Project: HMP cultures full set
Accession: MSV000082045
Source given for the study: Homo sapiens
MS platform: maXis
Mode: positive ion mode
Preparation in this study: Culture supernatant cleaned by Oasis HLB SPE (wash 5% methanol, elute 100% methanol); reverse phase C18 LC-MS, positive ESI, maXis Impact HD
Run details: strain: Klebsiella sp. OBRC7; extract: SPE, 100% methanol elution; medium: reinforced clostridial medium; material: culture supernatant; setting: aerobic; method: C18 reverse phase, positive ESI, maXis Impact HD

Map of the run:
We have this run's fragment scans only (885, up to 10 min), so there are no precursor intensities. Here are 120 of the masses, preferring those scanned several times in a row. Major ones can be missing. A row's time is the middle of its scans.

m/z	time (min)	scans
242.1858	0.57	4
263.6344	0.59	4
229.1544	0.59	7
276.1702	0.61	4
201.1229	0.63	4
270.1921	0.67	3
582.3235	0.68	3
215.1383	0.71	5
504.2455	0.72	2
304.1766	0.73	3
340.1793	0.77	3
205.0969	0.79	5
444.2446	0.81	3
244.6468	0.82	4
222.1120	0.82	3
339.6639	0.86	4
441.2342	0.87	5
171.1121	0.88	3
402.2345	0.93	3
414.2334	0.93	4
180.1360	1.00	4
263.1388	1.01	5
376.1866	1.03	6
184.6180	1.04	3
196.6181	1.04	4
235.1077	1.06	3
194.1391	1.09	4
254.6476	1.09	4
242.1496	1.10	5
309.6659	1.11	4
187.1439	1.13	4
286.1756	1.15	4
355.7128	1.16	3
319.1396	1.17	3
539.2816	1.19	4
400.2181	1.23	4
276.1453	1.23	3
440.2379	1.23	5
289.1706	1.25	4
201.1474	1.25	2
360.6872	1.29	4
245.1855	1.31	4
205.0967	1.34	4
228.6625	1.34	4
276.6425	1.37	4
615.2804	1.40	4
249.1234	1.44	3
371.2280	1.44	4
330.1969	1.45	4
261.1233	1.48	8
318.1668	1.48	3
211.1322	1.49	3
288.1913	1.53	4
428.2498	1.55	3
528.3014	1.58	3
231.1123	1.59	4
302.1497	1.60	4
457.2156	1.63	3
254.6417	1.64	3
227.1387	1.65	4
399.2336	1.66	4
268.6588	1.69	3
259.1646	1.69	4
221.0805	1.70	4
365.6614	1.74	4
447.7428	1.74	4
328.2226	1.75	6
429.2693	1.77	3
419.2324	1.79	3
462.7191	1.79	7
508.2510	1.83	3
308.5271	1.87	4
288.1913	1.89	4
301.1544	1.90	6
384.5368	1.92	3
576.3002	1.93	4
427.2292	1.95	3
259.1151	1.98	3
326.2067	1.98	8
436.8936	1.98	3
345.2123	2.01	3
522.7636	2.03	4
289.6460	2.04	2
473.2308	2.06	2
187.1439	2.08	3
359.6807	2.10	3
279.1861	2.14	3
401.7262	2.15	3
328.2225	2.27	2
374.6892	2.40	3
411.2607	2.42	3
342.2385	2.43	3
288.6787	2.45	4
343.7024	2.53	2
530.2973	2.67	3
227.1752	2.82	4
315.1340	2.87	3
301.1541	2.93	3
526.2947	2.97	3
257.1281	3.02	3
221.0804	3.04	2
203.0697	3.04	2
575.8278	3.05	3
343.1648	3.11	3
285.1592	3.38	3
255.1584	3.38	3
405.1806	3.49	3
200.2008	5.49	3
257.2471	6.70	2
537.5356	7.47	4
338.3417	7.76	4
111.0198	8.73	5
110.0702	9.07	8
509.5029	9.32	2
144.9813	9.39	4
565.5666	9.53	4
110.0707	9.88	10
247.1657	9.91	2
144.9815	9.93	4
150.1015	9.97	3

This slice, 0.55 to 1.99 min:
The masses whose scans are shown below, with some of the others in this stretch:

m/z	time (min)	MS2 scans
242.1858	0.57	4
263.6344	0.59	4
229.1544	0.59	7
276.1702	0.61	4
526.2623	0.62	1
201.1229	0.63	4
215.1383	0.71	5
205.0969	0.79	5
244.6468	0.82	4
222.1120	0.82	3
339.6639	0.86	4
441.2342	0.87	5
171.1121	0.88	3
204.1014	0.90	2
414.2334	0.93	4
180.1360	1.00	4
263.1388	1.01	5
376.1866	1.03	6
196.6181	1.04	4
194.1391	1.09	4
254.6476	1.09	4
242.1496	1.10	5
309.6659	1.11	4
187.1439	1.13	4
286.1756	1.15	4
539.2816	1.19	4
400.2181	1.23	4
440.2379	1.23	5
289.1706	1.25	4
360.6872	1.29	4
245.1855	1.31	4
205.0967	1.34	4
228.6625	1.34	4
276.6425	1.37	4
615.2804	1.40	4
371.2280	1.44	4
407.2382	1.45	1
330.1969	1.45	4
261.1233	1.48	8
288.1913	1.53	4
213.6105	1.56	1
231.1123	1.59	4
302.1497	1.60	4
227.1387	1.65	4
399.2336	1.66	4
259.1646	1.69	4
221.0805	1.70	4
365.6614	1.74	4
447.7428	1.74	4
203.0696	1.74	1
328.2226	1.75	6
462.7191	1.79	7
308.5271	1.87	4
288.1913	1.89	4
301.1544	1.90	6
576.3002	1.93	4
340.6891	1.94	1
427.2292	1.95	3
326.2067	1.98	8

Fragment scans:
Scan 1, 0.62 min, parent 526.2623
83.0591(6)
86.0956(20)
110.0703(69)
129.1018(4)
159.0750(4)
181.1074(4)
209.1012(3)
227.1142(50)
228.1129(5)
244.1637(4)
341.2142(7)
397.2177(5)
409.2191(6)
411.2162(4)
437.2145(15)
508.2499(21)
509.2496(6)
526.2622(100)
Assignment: C22H36N7O8+; most likely C22H35N7O8 as [M+H]+. No structure assigned. Class: Polypeptides.
Fragment ions: 83.0591 = C4H7N2+; 86.0956 = C5H12N+; 110.0703 = C5H8N3+; 159.0750 = C6H11N2O3+; 227.1142 = C9H15N4O3+; 228.1129 = C13H14N3O+; 244.1637 = C11H22N3O3+; 397.2177 = C17H29N6O5+; 409.2191 = C18H29N6O5+; 411.2162 = C14H31N6O8+; 437.2145 = C19H29N6O6+ (C3H7NO2 lost); 508.2499 = C22H34N7O7+ (H2O lost); 526.2622 = C22H36N7O8+ precursor
Chance of each structure for C22H35N7O8 [M+H]+: CCC(C)C(NC(=O)CNC(=O)C(N)CCC(=O)O)C(=O)NC(Cc1cnc[nH]1)C(=O)NC(C)C(=O)O (in silico), p=0.14; CC(C)CC(NC(=O)CNC(=O)C(N)CCC(=O)O)C(=O)NC(Cc1cnc[nH]1)C(=O)NC(C)C(=O)O, p=0.08; other, p=0.78

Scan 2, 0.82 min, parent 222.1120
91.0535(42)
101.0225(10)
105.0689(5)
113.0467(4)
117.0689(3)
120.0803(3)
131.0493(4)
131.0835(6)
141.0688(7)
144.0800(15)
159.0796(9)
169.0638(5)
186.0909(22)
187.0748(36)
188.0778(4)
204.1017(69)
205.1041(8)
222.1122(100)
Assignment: Composition C12H16NO3+; not identified further.
Fragment ions: 91.0535 = C7H7+; 101.0225 = C4H5O3+; 105.0689 = C8H9+; 117.0689 = C9H9+; 131.0493 = C9H7O+ (C3H9NO2 lost); 141.0688 = C11H9+; 144.0800 = C10H10N+ (C2H6O3 lost); 159.0796 = C11H11O+ (CH5NO2 lost); 169.0638 = C12H9O+ (2 H2O + NH3 lost); 186.0909 = C12H12NO+ (2 H2O lost); 187.0748 = C12H11O2+ (H2O + NH3 lost); 204.1017 = C12H14NO2+ (H2O lost); 222.1122 = C12H16NO3+ precursor

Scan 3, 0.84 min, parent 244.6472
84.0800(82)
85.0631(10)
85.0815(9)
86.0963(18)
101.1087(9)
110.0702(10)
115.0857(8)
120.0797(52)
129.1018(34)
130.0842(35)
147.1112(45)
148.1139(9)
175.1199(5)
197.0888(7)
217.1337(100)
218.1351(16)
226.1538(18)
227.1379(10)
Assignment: No confident formula. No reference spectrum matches.

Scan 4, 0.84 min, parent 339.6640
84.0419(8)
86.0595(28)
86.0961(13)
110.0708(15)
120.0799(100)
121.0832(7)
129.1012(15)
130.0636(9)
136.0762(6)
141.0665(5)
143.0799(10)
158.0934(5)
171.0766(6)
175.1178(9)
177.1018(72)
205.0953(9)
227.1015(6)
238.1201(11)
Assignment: Low-mass fragments fit 136.0762 C8H10NO+, 86.0961 C5H12N+, 86.0595 C4H8NO+. No confident formula. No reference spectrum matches.

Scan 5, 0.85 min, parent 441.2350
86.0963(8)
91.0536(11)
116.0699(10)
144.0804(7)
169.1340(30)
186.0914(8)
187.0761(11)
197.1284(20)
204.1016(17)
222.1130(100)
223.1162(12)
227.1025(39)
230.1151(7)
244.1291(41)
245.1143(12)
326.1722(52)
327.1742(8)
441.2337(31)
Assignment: C20H33N4O7+; most likely C20H32N4O7 as [M+H]+. No structure assigned. A better scan would help confirm this.
Fragment ions: 86.0963 = C5H12N+; 91.0536 = C7H7+; 116.0699 = C5H10NO2+; 144.0804 = C10H10N+; 169.1340 = C9H17N2O+; 186.0914 = C12H12NO+; 187.0761 = C12H11O2+; 197.1284 = C10H17N2O2+; 204.1016 = C12H14NO2+; 222.1130 = C12H16NO3+; 227.1025 = C10H15N2O4+; 244.1291 = C10H18N3O4+; 245.1143 = C10H17N2O5+; 441.2337 = C20H33N4O7+ precursor

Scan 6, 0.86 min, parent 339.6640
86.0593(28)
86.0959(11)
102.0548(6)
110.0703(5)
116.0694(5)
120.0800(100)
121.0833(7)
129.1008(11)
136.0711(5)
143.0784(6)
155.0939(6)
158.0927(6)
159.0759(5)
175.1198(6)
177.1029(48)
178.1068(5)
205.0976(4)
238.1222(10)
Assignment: Low-mass fragments fit 116.0694 C5H10NO2+, 102.0548 C4H8NO2+, 86.0959 C5H12N+, 86.0593 C4H8NO+. No confident formula. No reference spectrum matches.

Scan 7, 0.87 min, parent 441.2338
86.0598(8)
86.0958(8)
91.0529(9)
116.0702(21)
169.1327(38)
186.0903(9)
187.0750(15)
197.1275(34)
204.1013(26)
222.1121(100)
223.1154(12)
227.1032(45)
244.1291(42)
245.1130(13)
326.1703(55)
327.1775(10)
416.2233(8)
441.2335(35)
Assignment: C20H33N4O7+; most likely C20H32N4O7 as [M+H]+. No structure assigned. A better scan would help confirm this.
Fragment ions: 86.0598 = C4H8NO+; 86.0958 = C5H12N+; 91.0529 = C7H7+; 116.0702 = C5H10NO2+; 169.1327 = C9H17N2O+; 186.0903 = C12H12NO+; 187.0750 = C12H11O2+; 197.1275 = C10H17N2O2+; 204.1013 = C12H14NO2+; 222.1121 = C12H16NO3+; 227.1032 = C10H15N2O4+; 244.1291 = C10H18N3O4+; 245.1130 = C10H17N2O5+; 326.1703 = C15H24N3O5+; 441.2335 = C20H33N4O7+ precursor

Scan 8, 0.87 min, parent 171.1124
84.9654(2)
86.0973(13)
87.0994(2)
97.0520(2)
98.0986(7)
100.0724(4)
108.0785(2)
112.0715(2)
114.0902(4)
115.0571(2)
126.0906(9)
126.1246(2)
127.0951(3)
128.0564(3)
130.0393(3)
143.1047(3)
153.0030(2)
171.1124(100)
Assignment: C8H15N2O2+; most likely C8H14N2O2 as [M+H]+. No structure assigned.

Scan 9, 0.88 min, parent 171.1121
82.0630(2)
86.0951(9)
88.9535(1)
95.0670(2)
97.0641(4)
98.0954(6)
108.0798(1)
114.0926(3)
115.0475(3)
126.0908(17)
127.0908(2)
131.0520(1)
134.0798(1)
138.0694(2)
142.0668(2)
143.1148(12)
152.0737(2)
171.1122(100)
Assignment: C8H15N2O2+; most likely C8H14N2O2 as [M+H]+. No structure assigned. Class: Carboxylic acids and derivatives. A better scan would help confirm this.
Fragment ions: 86.0951 = C5H12N+ (C3H3NO2 lost); 97.0641 = C6H9O+ (C2H6N2O lost); 98.0954 = C6H12N+ (C2H3NO2 lost); 108.0798 = C7H10N+ (CH5NO2 lost); 126.0908 = C7H12NO+ (CH3NO lost); 171.1122 = C8H15N2O2+ precursor
Chance of each structure for C8H14N2O2 [M+H]+: 3-(2-methylpropyl)piperazine-2,5-dione, CC(C)CC1NC(=O)CNC1=O, p=0.32; CCC(C)C1NC(=O)CNC1=O, p=0.14; other, p=0.54

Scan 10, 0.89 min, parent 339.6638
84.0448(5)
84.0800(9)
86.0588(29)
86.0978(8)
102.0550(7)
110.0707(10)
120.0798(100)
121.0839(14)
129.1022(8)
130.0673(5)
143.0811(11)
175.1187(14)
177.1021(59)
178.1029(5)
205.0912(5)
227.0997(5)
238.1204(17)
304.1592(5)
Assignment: Low-mass fragments fit 102.0550 C4H8NO2+, 86.0588 C4H8NO+, 84.0800 C5H10N+. No confident formula. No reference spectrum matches.

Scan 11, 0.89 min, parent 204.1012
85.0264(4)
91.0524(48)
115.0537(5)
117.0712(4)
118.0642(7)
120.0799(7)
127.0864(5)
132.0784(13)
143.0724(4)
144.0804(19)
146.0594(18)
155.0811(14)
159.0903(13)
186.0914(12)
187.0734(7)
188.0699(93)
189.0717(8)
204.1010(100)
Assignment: Composition C12H14NO2+; not identified further.
Fragment ions: 115.0537 = C9H7+ (C3H7NO2 lost); 118.0642 = C8H8N+ (C4H6O2 lost); 144.0804 = C10H10N+ (C2H4O2 lost); 146.0594 = C9H8NO+ (C3H6O lost); 186.0914 = C12H12NO+ (H2O lost); 187.0734 = C12H11O2+ (NH3 lost); 188.0699 = C11H10NO2+ (CH4 lost); 204.1010 = C12H14NO2+ precursor

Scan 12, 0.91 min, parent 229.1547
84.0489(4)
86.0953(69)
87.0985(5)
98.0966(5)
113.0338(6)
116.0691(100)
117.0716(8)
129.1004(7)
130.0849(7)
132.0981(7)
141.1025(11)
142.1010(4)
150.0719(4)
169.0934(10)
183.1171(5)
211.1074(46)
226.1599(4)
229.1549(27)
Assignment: C11H21N2O3+; most likely C11H20N2O3 as [M+H]+. No structure assigned. Class: Carboxylic acids and derivatives. A better scan would help confirm this.
Fragment ions: 86.0953 = C5H12N+; 98.0966 = C6H12N+; 113.0338 = C4H5N2O2+; 116.0691 = C5H10NO2+; 130.0849 = C6H12NO2+ (C5H9NO lost); 141.1025 = C7H13N2O+ (C4H8O2 lost); 229.1549 = C11H21N2O3+ precursor
Chance of each structure for C11H20N2O3 [M+H]+: H-Ile-Pro-OH, CCC(C)C(N)C(=O)N1CCCC1C(=O)O, p=0.13; Leucylproline, CC(C)CC(N)C(=O)N1CCCC1C(=O)O, p=0.06; other, p=0.81

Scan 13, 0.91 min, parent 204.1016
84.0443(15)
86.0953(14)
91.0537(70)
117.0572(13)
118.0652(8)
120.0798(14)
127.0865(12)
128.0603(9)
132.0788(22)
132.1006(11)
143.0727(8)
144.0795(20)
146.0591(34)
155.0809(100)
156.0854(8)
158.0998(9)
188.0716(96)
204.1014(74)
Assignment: C12H14NO2+; most likely C12H13NO2 as [M+H]+. No structure assigned.

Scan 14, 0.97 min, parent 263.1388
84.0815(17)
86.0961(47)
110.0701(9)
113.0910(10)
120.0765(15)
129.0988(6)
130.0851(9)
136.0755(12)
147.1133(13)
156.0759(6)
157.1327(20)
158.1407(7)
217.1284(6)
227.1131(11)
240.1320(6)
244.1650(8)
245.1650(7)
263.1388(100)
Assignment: C14H19N2O3+; most likely C14H18N2O3 as [M+H]+. No structure assigned. A better scan would help confirm this.
Fragment ions: 84.0815 = C5H10N+; 86.0961 = C5H12N+; 130.0851 = C6H12NO2+; 136.0755 = C8H10NO+; 147.1133 = C6H15N2O2+; 263.1388 = C14H19N2O3+ precursor

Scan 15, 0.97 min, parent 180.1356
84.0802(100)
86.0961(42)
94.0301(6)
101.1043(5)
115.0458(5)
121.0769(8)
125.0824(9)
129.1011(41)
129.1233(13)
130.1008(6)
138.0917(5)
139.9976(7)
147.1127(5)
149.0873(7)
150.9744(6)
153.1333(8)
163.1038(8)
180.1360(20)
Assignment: Low-mass fragments fit 86.0961 C5H12N+, 84.0802 C5H10N+. No confident formula. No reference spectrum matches.

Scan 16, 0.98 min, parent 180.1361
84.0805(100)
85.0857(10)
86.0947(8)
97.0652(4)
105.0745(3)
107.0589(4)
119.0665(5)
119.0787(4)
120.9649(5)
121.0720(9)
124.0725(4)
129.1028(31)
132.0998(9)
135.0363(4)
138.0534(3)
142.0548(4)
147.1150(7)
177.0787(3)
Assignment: Low-mass fragments fit 84.0805 C5H10N+. No confident formula. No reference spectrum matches.

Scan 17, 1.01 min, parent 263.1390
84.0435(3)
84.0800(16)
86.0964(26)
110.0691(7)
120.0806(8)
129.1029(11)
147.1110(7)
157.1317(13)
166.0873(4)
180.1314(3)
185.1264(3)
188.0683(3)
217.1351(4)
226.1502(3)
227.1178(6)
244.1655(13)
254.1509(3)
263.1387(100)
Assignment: C14H19N2O3+; most likely C14H18N2O3 as [M+H]+. No structure assigned. A better scan would help confirm this.
Fragment ions: 84.0435 = C4H6NO+; 84.0800 = C5H10N+; 86.0964 = C5H12N+; 227.1178 = C14H15N2O+ (2 H2O lost); 263.1387 = C14H19N2O3+ precursor

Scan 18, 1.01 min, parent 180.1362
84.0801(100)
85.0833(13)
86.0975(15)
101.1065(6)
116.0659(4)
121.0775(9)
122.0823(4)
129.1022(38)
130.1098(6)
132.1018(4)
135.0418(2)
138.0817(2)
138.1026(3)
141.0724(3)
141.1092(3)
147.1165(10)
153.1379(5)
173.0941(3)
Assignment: Low-mass fragments fit 147.1165 C11H15+, 84.0801 C5H10N+. No confident formula. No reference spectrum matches.

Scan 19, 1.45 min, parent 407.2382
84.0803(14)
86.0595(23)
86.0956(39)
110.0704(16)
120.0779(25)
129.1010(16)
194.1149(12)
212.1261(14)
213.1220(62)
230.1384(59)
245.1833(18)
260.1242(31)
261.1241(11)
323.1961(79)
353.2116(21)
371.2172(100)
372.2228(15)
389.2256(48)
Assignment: Tentative composition C18H35N2O8+.
Fragment ions: 84.0803 = C5H10N+; 86.0595 = C4H8NO+; 86.0956 = C5H12N+; 212.1261 = C11H18NO3+; 213.1220 = C10H17N2O3+; 230.1384 = C11H20NO4+; 323.1961 = C17H27N2O4+; 371.2172 = C18H31N2O6+ (2 H2O lost); 389.2256 = C18H33N2O7+ (H2O lost)

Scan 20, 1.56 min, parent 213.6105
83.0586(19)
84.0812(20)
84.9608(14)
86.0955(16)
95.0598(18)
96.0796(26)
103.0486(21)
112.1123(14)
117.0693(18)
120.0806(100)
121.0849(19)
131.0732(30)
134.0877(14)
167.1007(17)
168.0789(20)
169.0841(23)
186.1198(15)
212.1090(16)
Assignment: No confident formula. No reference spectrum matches.

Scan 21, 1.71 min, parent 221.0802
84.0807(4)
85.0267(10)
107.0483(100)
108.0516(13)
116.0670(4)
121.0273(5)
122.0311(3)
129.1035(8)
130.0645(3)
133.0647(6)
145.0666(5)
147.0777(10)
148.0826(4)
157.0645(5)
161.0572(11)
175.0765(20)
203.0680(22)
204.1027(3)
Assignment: C12H13O4+; most likely C12H12O4 as [M+H]+. No structure assigned. A better scan would help confirm this.
Fragment ions: 107.0483 = C7H7O+; 121.0273 = C7H5O2+; 133.0647 = C9H9O+ (C3H4O3 lost); 157.0645 = C11H9O+ (CH2O2 + H2O lost)

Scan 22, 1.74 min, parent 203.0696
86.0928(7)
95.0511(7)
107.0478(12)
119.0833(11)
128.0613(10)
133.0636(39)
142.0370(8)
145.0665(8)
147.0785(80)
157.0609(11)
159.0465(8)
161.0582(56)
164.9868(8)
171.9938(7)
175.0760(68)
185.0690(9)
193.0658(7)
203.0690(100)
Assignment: Appears at about the same time as scan 21, and together they fit one molecule, C12H12O4, as [M+H]+ there and [M+H-H2O]+ here. That would make the ion C12H11O3+.
Fragment ions: 107.0478 = C7H7O+ (C5H4O2 lost); 128.0613 = C10H8+•; 133.0636 = C9H9O+ (C3H2O2 lost); 161.0582 = C10H9O2+ (C2H2O lost); 175.0760 = C11H11O2+ (CO lost); 203.0690 = C12H11O3+ precursor

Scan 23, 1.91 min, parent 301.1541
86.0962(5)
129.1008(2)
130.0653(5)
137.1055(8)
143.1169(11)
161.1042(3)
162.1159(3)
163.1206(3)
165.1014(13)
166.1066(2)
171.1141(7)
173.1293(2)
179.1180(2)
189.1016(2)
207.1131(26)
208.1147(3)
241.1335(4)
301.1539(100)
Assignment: C17H21N2O3+; most likely C17H20N2O3 as [M+H]+. No structure assigned.
Fragment ions: 86.0962 = C5H12N+; 130.0653 = C9H8N+; 143.1169 = C7H15N2O+; 162.1159 = C10H14N2+•; 165.1014 = C9H13N2O+; 179.1180 = C10H15N2O+; 189.1016 = C11H13N2O+; 207.1131 = C11H15N2O2+ (C6H6O lost); 241.1335 = C15H17N2O+ (C2H4O2 lost)

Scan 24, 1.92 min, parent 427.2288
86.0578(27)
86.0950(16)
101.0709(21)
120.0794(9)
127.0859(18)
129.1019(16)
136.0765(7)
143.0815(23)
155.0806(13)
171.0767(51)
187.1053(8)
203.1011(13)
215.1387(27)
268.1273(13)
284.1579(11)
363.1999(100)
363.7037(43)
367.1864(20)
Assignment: Low-mass fragments fit 136.0765 C8H10NO+, 101.0709 C4H9N2O+, 86.0950 C5H12N+. No confident formula. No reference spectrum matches.

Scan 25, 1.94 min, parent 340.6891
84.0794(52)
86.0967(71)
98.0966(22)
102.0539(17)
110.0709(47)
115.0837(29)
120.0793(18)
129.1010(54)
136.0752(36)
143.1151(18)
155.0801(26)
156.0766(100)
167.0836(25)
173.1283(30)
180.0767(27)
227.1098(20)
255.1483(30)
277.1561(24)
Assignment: Low-mass fragments fit 102.0539 C4H8NO2+, 98.0966 C6H12N+, 86.0967 C5H12N+, 84.0794 C5H10N+. No confident formula. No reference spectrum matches.

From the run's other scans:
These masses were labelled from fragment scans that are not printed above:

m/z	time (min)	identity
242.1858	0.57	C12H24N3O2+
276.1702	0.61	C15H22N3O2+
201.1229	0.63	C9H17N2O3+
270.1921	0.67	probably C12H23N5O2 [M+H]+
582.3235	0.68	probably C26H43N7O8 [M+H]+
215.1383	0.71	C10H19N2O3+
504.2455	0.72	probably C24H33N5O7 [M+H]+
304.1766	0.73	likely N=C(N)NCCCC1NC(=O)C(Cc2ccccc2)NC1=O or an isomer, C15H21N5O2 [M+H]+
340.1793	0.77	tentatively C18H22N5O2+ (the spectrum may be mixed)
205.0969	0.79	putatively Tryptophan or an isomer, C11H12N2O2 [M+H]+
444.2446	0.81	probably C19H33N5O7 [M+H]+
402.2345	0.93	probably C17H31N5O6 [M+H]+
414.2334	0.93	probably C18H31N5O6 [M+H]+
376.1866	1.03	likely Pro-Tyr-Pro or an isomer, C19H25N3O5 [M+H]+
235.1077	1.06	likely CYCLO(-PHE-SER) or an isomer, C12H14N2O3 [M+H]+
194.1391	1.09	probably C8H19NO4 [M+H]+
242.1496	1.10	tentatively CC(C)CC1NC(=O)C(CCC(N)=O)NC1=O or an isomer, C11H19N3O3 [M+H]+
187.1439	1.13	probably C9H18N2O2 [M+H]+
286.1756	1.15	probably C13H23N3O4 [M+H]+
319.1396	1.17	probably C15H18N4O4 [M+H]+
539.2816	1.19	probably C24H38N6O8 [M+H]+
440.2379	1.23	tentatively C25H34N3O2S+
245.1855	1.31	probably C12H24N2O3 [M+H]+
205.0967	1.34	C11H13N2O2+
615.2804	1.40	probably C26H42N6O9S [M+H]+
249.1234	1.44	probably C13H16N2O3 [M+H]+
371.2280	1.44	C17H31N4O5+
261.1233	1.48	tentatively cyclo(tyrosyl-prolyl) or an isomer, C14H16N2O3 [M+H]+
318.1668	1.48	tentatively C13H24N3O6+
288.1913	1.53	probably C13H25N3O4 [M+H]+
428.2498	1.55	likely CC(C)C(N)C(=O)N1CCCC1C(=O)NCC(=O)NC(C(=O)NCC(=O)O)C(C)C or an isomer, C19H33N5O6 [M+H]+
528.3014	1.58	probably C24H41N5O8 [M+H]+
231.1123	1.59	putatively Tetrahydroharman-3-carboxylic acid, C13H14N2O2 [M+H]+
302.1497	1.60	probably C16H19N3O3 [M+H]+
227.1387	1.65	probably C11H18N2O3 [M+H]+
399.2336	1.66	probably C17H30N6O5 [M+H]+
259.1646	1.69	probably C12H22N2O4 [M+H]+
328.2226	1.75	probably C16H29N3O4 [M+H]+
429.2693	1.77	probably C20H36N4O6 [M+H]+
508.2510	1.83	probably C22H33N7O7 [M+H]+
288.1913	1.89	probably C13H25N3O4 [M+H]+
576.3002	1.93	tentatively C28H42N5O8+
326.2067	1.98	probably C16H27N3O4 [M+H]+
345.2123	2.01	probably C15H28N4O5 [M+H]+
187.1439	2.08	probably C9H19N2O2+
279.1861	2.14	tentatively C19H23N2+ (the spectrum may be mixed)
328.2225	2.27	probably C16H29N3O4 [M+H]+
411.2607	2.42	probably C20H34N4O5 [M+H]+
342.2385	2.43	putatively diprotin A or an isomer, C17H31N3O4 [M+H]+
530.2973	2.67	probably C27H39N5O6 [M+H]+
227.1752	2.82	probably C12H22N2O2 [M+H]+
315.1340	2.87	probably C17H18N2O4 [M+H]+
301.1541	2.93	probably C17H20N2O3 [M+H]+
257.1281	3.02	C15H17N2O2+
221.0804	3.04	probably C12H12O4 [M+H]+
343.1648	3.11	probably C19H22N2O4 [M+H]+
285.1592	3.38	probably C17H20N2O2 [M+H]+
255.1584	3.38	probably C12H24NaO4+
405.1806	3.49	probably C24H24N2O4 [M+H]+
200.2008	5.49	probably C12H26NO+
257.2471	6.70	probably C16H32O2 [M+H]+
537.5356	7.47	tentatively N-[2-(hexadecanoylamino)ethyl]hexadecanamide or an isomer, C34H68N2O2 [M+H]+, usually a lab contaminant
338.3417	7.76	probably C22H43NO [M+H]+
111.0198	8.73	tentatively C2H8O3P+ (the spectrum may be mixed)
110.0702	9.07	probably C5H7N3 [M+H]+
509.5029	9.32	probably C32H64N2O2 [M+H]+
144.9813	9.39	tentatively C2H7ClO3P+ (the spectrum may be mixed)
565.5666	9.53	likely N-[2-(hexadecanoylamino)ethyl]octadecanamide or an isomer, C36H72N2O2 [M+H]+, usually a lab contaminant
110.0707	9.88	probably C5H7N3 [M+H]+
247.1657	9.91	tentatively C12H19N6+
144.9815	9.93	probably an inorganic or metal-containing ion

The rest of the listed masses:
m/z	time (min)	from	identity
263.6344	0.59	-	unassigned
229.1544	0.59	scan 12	probably C11H20N2O3 [M+H]+
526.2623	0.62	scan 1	probably C22H35N7O8 [M+H]+
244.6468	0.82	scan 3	unassigned
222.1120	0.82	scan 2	C12H16NO3+
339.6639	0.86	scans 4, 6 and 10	unassigned
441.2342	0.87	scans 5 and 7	probably C20H32N4O7 [M+H]+
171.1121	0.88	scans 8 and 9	probably C8H14N2O2 [M+H]+
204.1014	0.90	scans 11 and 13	probably C12H13NO2 [M+H]+
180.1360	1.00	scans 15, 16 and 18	unassigned
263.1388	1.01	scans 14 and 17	probably C14H18N2O3 [M+H]+
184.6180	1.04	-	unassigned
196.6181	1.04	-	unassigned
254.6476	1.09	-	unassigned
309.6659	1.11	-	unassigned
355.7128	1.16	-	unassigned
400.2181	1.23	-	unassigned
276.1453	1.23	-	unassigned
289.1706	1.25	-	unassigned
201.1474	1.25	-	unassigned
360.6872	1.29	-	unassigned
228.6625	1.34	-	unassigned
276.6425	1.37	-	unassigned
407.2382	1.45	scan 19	tentatively C18H35N2O8+
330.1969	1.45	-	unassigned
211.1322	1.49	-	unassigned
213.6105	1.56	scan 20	unassigned
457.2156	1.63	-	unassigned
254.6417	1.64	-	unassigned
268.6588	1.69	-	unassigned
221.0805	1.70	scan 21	probably C12H12O4 [M+H]+
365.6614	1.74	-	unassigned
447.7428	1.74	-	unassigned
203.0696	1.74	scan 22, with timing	probably [M+H-H2O]+ of the molecule that gives 221.0805 (C12H12O4)
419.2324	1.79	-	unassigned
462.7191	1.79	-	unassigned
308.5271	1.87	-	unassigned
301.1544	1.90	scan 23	probably C17H20N2O3 [M+H]+
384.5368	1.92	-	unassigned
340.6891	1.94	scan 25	unassigned
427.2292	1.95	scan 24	unassigned
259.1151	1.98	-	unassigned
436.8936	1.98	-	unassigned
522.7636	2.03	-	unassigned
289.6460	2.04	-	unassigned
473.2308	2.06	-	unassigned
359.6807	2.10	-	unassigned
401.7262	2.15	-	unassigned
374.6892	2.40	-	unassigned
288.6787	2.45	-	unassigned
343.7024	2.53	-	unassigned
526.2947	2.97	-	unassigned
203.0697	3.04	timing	probably [M+H-H2O]+ of the molecule that gives 221.0804 (C12H12O4)
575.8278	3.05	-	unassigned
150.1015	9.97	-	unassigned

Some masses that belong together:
- At 1.70 min, 2 masses probably come from one molecule, C12H12O4: 221.0805 [M+H]+ and 203.0696 [M+H-H2O]+.
- At 3.04 min, 2 masses probably come from one molecule, C12H12O4: 221.0804 [M+H]+ and 203.0697 [M+H-H2O]+.